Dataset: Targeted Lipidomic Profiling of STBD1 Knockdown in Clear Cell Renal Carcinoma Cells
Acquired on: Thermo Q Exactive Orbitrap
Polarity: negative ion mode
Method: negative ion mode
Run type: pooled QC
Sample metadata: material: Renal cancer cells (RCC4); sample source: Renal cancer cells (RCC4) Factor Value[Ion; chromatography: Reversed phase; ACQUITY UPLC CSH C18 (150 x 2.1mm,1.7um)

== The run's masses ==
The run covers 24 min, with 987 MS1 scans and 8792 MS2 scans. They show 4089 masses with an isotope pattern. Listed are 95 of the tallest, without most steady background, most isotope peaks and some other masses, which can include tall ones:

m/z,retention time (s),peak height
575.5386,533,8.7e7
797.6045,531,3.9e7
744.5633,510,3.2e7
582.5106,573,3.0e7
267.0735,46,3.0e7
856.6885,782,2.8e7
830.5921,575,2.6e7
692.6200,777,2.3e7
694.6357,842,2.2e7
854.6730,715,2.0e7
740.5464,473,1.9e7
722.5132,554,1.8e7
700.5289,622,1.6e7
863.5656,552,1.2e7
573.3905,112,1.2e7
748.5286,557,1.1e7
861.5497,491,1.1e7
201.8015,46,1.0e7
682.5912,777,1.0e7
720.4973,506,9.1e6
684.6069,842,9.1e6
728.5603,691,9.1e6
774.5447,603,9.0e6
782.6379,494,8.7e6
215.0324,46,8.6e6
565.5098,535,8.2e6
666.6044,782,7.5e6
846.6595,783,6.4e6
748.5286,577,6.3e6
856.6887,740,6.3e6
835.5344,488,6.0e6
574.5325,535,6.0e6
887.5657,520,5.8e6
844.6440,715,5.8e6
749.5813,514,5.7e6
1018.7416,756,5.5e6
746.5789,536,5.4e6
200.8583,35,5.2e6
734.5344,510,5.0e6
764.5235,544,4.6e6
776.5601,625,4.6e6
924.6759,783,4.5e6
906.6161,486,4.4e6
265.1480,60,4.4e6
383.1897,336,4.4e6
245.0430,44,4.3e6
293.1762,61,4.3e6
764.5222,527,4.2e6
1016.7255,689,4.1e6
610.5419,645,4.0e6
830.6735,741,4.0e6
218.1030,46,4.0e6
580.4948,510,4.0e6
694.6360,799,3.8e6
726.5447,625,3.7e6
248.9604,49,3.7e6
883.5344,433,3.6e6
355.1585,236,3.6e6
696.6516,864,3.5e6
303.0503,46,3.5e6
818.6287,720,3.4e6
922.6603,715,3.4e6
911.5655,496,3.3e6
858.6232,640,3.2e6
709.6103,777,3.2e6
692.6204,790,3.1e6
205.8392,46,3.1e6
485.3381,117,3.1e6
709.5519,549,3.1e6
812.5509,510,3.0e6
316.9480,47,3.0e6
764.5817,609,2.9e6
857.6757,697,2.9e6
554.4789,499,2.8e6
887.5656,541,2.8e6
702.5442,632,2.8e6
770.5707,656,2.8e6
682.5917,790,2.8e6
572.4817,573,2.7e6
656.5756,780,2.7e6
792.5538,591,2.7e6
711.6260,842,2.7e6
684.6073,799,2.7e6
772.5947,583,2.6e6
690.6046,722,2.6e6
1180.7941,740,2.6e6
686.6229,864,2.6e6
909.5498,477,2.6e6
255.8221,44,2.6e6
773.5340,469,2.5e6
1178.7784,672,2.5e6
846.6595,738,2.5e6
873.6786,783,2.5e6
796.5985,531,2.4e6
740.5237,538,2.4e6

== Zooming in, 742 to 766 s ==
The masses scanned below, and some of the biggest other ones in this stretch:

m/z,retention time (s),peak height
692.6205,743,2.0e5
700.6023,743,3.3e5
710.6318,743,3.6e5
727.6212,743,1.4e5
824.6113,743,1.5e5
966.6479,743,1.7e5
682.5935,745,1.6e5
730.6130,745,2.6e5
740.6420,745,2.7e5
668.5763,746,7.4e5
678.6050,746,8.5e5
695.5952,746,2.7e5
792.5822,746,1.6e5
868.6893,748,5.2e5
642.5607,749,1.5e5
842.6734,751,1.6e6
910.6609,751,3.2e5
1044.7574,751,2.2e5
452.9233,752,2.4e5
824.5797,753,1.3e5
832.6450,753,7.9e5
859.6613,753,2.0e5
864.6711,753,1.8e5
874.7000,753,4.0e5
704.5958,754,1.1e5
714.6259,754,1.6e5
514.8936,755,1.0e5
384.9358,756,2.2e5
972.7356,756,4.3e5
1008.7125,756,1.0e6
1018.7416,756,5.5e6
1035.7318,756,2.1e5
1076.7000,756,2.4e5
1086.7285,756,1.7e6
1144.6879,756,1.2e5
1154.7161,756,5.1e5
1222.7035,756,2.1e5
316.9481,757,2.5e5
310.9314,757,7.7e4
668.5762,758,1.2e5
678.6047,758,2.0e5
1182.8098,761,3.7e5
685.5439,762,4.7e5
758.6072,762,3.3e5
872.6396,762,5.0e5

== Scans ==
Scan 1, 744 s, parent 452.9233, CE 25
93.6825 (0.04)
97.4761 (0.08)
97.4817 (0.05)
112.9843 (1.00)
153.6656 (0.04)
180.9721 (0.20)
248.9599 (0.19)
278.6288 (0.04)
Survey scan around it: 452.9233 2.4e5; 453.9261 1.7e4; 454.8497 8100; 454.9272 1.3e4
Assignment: Reads as inorganic or metal-containing ion. Estimated probability 0.80.

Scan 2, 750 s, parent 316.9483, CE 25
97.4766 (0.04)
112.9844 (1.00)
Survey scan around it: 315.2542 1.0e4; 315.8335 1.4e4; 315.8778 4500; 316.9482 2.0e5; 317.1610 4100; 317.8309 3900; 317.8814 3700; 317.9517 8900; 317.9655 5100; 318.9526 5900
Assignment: Reads as inorganic or metal-containing ion. Estimated probability 0.80.

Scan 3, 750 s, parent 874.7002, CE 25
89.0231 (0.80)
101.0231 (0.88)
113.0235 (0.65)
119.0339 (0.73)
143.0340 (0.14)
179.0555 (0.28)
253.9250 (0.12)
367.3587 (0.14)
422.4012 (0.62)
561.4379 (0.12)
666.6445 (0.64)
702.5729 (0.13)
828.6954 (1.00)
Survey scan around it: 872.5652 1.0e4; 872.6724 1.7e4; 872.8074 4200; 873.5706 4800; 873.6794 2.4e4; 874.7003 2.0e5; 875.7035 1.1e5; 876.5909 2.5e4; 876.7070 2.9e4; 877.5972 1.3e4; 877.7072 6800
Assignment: Losses from the precursor: CH2O2 to 828.6954. Peaks explained: 828.6954 C48H94NO9-, 113.0235 C5H5O3-. The ion is C49H96NO11-.

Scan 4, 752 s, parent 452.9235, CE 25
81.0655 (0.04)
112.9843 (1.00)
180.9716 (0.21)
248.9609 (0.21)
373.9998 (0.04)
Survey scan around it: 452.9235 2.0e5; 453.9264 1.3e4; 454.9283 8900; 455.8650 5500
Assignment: Reads as inorganic or metal-containing ion. Estimated probability 0.80.

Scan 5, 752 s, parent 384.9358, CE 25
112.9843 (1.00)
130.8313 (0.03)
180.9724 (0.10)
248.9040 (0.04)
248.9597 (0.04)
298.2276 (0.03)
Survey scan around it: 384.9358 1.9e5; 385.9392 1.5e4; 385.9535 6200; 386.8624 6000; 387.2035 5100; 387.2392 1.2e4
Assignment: Likely salt cluster ion: C6O6F9Na2-. Estimated probability 0.96.

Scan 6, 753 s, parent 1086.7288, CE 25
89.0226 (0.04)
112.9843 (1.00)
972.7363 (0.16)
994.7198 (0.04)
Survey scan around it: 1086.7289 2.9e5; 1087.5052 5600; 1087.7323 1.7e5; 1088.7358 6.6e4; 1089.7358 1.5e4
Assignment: The ion is C56H105NNaO17-. Another ion of the same compound would help confirm this.

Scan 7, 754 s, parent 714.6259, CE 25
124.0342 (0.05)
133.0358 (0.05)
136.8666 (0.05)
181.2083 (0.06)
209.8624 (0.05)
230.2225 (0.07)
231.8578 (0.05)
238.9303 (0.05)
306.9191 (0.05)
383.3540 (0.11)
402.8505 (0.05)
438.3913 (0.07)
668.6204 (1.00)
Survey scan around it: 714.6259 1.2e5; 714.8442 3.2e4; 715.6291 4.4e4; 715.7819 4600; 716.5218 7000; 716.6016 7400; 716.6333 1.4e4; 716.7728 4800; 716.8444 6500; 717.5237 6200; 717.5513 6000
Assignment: Losses from the precursor: CH2O2 to 668.6204. Tentative formulas, best first: C42H84NO7-, score 0.86. Under C42H84NO7-: fragment formulas: 668.6204 C41H82NO5-, 383.3540 C24H47O3-. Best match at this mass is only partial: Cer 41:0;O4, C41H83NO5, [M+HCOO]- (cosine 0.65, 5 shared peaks).

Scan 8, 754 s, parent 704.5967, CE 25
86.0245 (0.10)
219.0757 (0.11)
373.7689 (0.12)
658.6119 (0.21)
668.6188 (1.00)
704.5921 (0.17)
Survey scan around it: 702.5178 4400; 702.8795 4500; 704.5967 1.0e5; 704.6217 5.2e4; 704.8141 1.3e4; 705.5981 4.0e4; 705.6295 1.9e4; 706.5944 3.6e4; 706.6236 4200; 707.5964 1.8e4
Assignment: Losses from the precursor: HCl to 668.6188. Tentative composition C41H83ClNO5-. Estimated probability 0.53.

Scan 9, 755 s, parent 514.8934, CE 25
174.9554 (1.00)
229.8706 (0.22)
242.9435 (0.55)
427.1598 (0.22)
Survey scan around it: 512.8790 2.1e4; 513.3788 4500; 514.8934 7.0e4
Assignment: Reads as inorganic or metal-containing ion. Estimated probability 0.65.

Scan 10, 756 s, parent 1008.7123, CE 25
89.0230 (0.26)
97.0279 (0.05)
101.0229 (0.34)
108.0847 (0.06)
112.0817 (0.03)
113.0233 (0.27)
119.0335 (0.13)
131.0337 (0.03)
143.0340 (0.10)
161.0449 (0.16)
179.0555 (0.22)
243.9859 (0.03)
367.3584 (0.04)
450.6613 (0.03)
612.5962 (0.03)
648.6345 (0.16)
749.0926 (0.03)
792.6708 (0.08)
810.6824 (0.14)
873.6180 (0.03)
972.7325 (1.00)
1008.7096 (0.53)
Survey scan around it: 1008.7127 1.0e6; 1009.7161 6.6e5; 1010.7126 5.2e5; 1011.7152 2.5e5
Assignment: Peaks explained: 972.7325 C54H102NO13-, 810.6824 C48H92NO8-, 792.6708 C48H90NO7-, 179.0555 C6H11O6-, 161.0449 C6H9O5-, 143.0340 C6H7O4-. Ion C54H103ClNO13-, likely [M+Cl]- of C54H103NO13; structure open. Estimated probability 0.79.

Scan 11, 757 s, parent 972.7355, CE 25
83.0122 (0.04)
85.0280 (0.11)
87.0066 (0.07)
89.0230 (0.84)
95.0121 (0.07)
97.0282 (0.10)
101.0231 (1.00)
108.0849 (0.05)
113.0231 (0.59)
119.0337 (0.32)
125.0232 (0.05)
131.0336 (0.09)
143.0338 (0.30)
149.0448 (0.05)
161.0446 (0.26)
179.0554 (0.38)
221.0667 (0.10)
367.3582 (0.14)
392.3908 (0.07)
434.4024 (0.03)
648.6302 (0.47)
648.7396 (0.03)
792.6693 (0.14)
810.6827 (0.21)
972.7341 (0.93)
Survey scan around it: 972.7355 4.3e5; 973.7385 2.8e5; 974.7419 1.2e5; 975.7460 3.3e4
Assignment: Comes out with scan 10, and the two masses fit one molecule, C54H103NO13, as [M+Cl]- there and [M-H]- here. The ion is then C54H102NO13-.

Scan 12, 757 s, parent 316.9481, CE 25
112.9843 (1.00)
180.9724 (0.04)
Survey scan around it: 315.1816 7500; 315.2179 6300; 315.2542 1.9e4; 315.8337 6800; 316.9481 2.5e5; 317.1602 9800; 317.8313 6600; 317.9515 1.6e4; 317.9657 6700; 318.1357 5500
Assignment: Reads as inorganic or metal-containing ion. Estimated probability 0.80.

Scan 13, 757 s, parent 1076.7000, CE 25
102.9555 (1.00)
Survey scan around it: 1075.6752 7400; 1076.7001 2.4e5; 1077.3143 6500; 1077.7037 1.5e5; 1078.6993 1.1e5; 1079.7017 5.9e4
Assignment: Tentative composition C55H104ClNNaO15-. Another ion of the same compound would help confirm this.

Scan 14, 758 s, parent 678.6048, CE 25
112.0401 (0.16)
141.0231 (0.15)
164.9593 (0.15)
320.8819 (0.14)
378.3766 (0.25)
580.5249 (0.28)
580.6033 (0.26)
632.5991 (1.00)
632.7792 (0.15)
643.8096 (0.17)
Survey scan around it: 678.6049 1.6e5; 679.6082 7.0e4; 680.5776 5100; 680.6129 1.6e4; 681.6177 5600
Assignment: Losses from the precursor: CH2O2 to 632.5991. Tentative composition C42H80NO5-. Estimated probability 0.84.

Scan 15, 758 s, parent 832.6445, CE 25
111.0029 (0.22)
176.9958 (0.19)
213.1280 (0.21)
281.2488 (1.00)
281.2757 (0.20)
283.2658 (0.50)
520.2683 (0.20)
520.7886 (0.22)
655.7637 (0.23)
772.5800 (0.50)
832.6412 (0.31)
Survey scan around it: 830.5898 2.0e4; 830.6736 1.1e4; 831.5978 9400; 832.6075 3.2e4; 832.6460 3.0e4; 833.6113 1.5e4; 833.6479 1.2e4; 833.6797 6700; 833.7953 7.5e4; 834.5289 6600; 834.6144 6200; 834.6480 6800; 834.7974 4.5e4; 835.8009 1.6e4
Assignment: Tentative composition C46H91NO9P-. The spectrum may be mixed.

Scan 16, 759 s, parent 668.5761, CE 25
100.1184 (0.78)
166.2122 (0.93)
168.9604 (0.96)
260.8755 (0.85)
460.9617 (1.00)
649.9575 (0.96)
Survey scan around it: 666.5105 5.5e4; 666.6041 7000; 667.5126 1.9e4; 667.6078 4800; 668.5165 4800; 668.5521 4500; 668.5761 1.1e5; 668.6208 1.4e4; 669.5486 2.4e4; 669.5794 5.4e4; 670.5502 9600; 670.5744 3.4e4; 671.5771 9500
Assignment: Reads as inorganic or metal-containing ion. Estimated probability 0.65.

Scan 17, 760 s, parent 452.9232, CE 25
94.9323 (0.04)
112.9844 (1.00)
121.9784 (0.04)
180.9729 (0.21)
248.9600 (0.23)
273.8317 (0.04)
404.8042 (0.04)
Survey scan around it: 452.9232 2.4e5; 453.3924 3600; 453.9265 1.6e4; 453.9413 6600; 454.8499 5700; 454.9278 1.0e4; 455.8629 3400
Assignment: Reads as inorganic or metal-containing ion. Estimated probability 0.80.

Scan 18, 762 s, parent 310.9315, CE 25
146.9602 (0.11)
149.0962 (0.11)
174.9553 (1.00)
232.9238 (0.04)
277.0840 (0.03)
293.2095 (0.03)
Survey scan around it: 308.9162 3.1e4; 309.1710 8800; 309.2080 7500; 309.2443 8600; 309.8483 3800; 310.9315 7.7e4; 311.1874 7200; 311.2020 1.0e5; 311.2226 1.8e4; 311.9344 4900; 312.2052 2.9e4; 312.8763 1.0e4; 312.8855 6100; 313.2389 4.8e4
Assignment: Reads as inorganic or metal-containing ion. Estimated probability 0.80. The spectrum may be mixed.

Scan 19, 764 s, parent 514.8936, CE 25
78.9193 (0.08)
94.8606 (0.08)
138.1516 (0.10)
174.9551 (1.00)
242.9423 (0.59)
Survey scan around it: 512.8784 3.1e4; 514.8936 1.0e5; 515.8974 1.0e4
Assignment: Reads as inorganic or metal-containing ion. Estimated probability 0.65.

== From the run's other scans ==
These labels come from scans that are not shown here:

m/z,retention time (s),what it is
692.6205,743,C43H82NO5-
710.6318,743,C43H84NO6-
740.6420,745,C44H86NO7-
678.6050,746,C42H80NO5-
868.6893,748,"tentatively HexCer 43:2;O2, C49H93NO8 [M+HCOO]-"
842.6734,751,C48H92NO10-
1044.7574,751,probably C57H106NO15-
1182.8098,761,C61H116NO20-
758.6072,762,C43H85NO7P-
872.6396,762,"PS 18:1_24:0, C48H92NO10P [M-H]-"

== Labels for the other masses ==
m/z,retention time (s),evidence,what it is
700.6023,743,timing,probably [M+Cl]- of the molecule that gives 710.6318 (C42H83NO4)
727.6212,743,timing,probably [M+NO3]- of the molecule that gives 710.6318 (C42H83NO4)
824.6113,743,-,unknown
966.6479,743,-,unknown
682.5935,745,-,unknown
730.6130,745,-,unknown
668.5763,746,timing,probably [M+Cl]- of the molecule that gives 678.6050 (C41H79NO3)
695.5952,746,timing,probably [M+NO3]- of the molecule that gives 678.6050 (C41H79NO3)
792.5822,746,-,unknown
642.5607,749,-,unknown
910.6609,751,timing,probably [M+HCOO+HCOONa]- of the molecule that gives 842.6734 (C47H91NO8)
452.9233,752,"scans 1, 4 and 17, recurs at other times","probably an inorganic or metal-containing ion (perhaps background, or a peak's tail)"
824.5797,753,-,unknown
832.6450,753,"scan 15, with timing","tentatively C46H91NO9P- (the spectrum may be mixed), though it may just be [M+Cl]- of the molecule that gives 842.6734 (C47H91NO8)"
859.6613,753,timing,probably [M+NO3]- of the molecule that gives 842.6734 (C47H91NO8)
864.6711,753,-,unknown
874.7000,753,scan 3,probably C49H96NO11-
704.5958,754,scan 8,tentatively C41H83ClNO5-
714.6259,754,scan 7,unknown
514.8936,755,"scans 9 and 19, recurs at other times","probably an inorganic or metal-containing ion (perhaps background, or a peak's tail)"
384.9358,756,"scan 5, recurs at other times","probably a salt cluster ion (perhaps background, or a peak's tail)"
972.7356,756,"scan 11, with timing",probably [M-H]- of the molecule that gives 1008.7125 (C54H103NO13)
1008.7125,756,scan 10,probably C54H103NO13 [M+Cl]-
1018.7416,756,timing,probably [M+HCOO]- of the molecule that gives 1008.7125 (C54H103NO13)
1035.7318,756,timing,probably [M+NO3]- of the molecule that gives 1008.7125 (C54H103NO13)
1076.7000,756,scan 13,tentatively C55H104ClNNaO15-
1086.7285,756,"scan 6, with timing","probably C56H105NNaO17-, though it may just be [M+CF3COO]- of the molecule that gives 1008.7125 (C54H103NO13)"
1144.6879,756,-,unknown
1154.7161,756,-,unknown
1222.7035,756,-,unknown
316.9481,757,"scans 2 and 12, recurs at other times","probably an inorganic or metal-containing ion (perhaps background, or a peak's tail)"
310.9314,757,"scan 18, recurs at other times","probably an inorganic or metal-containing ion (perhaps background, or a peak's tail)"
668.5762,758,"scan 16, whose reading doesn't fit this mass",unknown
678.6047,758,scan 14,tentatively C42H80NO5-
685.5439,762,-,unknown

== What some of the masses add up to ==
- At 743 s, 3 masses probably come from one molecule, C42H83NO4: 710.6318 [M+HCOO]-, 700.6023 [M+Cl]- and 727.6212 [M+NO3]-.
- At 746 s, 3 masses probably come from one molecule, C41H79NO3: 678.6050 [M+HCOO]-, 668.5763 [M+Cl]- and 695.5952 [M+NO3]-.
- At 751 s, 3 masses probably come from one molecule, C47H91NO8: 842.6734 [M+HCOO]-, 859.6613 [M+NO3]- and 910.6609 [M+HCOO+HCOONa]-.
- At 756 s, 4 masses probably come from one molecule, C54H103NO13: 1008.7125 [M+Cl]-, 972.7356 [M-H]-, 1018.7416 [M+HCOO]- and 1035.7318 [M+NO3]-.